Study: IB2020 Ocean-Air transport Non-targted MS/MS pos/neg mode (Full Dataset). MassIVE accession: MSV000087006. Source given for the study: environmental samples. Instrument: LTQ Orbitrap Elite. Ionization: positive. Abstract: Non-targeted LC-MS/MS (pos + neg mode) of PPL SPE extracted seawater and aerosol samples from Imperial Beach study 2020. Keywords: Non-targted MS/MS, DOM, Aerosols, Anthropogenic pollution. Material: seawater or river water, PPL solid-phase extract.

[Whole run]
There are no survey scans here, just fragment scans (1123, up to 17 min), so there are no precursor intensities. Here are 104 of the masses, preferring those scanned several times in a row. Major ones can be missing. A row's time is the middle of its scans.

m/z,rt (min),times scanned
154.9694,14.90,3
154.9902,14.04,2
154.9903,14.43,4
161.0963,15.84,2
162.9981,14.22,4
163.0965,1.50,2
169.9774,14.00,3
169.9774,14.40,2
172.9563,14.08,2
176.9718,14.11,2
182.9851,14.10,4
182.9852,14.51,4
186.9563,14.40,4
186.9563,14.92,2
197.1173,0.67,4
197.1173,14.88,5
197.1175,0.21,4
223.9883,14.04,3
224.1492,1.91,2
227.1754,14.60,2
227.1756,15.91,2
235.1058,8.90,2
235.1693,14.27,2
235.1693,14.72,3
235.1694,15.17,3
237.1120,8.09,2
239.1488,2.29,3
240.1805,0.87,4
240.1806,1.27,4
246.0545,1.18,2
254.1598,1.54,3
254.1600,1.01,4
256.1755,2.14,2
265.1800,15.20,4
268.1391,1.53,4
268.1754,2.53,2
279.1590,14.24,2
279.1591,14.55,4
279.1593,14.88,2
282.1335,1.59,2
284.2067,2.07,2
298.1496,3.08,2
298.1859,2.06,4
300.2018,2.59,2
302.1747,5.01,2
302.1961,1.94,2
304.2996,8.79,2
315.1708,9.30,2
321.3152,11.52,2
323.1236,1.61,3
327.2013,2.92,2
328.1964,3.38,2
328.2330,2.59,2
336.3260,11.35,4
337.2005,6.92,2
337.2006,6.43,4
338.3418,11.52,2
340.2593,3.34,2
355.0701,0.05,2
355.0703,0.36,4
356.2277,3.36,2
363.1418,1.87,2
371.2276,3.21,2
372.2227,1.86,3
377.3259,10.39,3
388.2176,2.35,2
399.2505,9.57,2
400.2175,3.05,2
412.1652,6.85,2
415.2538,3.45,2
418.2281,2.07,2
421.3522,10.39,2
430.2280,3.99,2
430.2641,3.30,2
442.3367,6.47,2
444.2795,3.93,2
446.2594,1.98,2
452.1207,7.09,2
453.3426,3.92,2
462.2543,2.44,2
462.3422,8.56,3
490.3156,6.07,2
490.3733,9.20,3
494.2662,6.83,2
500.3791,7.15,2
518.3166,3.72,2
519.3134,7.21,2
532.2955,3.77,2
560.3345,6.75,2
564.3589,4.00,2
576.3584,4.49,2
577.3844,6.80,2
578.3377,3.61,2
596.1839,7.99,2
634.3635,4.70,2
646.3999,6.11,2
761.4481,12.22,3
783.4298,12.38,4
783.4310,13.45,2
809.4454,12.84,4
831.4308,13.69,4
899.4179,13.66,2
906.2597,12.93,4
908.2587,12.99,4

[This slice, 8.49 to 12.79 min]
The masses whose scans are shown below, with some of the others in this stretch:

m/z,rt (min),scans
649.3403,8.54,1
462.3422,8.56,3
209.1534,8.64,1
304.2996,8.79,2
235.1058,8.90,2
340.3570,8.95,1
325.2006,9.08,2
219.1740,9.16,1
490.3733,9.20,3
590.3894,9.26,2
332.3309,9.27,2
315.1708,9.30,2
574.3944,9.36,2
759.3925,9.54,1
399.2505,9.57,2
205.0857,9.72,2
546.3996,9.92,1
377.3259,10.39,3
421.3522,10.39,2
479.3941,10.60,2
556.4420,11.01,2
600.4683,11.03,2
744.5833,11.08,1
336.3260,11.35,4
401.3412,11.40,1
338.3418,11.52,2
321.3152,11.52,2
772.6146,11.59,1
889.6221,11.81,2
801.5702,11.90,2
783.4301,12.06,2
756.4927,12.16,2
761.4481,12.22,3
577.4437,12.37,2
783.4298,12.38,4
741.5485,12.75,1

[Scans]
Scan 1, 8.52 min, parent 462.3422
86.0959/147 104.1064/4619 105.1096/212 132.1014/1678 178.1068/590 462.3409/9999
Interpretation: The ion is C24H48NO7+.
Fragment ions:
104.1064 C5H14NO+
132.1014 C6H14NO2+
178.1068 C7H16NO4+
462.3409 C24H48NO7+ (precursor)

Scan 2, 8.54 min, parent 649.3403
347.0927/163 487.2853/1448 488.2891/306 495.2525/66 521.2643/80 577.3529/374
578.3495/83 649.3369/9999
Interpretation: Likely formula C29H54O14 ([M+Na]+, ion C29H54NaO14+). Class: Glycerolipids.
Fragment ions:
347.0927 C12H20NaO10+
487.2853 C23H44NaO9+
577.3529 C27H54NaO11+
649.3369 C29H54NaO14+ (precursor)

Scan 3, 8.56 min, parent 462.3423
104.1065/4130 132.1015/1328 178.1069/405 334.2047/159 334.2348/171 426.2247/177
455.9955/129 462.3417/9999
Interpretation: [M+H]+ of C24H47NO7; a weak lead is LDGCC 14:0, CCCCCCCCCCCCCC(=O)OCC(O)COC(OCC[N+](C)(C)C)C(=O)[O-] or something close to it.
Fragment ions:
104.1065 C5H14NO+
132.1015 C6H14NO2+
178.1069 C7H16NO4+
462.3417 C24H48NO7+ (precursor)

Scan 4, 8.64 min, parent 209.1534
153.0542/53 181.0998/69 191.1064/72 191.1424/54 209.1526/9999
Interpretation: Likely formula C13H20O2 ([M+H]+, ion C13H21O2+).

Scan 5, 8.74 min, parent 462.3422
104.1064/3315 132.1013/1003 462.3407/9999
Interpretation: [M+H]+ of C24H47NO7; a weak lead is LDGCC 14:0, CCCCCCCCCCCCCC(=O)OCC(O)COC(OCC[N+](C)(C)C)C(=O)[O-] or something close to it.
Fragment ions:
104.1064 C5H14NO+
132.1013 C6H14NO2+
462.3407 C24H48NO7+ (precursor)

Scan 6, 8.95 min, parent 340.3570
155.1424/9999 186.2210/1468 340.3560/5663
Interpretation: The ion is C22H46NO+.
Fragment ions:
155.1424 C10H19O+
186.2210 C12H28N+
340.3560 C22H46NO+ (precursor)

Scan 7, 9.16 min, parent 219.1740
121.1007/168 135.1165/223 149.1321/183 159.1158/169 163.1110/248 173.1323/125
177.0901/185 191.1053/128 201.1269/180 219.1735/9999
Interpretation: The ion is C15H23O+.
Fragment ions:
121.1007 C9H13+
135.1165 C10H15+
149.1321 C11H17+
159.1158 C12H15+
163.1110 C11H15O+
173.1323 C13H17+
219.1735 C15H23O+ (precursor)

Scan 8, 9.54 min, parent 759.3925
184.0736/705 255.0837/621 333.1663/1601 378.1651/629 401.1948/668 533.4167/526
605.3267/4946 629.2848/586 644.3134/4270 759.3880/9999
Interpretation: Formula: undetermined. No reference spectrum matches.

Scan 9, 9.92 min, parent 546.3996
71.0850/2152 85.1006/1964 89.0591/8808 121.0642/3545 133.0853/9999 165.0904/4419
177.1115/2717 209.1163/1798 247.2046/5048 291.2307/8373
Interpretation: The ion is C29H56NO8+.
Fragment ions:
71.0850 C5H11+
85.1006 C6H13+
121.0642 C8H9O+
165.0904 C10H13O2+
209.1163 C12H17O3+
247.2046 C17H27O+
291.2307 C19H31O2+

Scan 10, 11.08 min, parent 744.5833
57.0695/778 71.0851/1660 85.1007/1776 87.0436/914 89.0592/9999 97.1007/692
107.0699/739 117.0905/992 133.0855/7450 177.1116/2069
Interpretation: Likely formula C38H78O12 ([M+NH4]+, ion C38H82NO12+). Class: Organooxygen compounds.
Fragment ions:
57.0695 C4H9+
71.0851 C5H11+
85.1007 C6H13+
87.0436 C4H7O2+
89.0592 C4H9O2+
97.1007 C7H13+
107.0699 C4H11O3+
117.0905 C6H13O2+
133.0855 C6H13O3+
177.1116 C8H17O4+
Chance of each structure for C38H78O12 [M+NH4]+:
CCCCCCCCCCCCCCCCOCCOCCOCCOCCOCCOCCOCCOCCOCCOCCOCCO 0.44
none of these 0.56

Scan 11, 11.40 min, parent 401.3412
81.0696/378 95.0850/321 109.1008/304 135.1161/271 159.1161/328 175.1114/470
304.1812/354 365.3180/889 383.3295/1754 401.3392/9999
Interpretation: The ion is C27H45O2+.
Fragment ions:
81.0696 C6H9+
95.0850 C7H11+
109.1008 C8H13+
135.1161 C10H15+
159.1161 C12H15+
175.1114 C12H15O+
365.3180 C27H41+
383.3295 C27H43O+
401.3392 C27H45O2+ (precursor)

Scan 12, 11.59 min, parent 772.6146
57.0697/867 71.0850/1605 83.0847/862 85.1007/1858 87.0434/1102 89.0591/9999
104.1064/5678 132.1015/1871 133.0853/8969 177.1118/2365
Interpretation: The ion is C40H86NO12+. Class: Organooxygen compounds.
Fragment ions:
57.0697 C4H9+
71.0850 C5H11+
83.0847 C6H11+
85.1007 C6H13+
87.0434 C4H7O2+
89.0591 C4H9O2+
133.0853 C6H13O3+
177.1118 C8H17O4+

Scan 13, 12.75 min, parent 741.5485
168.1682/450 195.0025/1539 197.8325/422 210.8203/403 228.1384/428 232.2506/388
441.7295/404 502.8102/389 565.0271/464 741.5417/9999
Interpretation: Best ion formula, uncertain: C40H78NaO10+. Another ion of the same compound would help confirm this.

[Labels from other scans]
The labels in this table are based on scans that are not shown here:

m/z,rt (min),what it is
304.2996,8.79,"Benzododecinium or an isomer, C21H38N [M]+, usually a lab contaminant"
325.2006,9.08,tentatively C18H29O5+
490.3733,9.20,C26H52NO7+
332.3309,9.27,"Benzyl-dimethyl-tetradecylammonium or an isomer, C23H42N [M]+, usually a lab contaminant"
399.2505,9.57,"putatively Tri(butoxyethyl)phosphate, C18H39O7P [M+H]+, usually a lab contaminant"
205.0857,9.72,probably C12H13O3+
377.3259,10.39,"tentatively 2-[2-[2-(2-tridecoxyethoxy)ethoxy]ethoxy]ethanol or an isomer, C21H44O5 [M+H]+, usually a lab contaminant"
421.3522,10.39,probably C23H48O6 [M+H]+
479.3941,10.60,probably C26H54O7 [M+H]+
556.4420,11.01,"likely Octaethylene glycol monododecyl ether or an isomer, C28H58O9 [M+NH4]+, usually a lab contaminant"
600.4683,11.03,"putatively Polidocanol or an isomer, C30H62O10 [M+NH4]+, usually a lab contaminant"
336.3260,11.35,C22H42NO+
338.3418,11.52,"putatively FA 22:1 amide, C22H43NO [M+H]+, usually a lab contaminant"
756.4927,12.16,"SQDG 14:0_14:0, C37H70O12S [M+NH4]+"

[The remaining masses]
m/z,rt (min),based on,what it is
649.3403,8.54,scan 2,probably C29H54O14 [M+Na]+
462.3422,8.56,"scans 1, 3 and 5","tentatively LDGCC 14:0 or an isomer, C24H47NO7 [M+H]+"
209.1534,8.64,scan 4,probably C13H20O2 [M+H]+
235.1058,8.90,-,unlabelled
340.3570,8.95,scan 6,C22H46NO+
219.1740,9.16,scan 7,C15H23O+
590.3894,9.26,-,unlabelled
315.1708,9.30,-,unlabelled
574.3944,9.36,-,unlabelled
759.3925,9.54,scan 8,unlabelled
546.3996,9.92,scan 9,C29H56NO8+
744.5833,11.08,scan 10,probably C38H78O12 [M+NH4]+
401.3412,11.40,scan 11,C27H45O2+
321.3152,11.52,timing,"probably [M+H-NH3]+ of the molecule that gives 338.3418 (putatively FA 22:1 amide), usually a lab contaminant"
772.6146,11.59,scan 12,C40H86NO12+
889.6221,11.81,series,"likely a PEG-type polymer or detergent, one of a series 44.026 Da apart in neutral mass"
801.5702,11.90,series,"likely a PEG-type polymer or detergent, one of a series 44.026 Da apart in neutral mass"
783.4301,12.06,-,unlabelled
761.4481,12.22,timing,probably [M+Na]+ of the molecule that gives 756.4927 (SQDG 14:0_14:0)
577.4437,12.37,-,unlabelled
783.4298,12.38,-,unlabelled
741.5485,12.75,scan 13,tentatively C40H78NaO10+

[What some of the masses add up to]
- At 11.52 min, 2 masses probably come from one molecule, putatively FA 22:1 amide (C22H43NO), usually a lab contaminant: 338.3418 [M+H]+ and 321.3152 [M+H-NH3]+.
- At 12.16 min, 2 masses probably come from one molecule, SQDG 14:0_14:0 (C37H70O12S): 756.4927 [M+NH4]+ and 761.4481 [M+Na]+.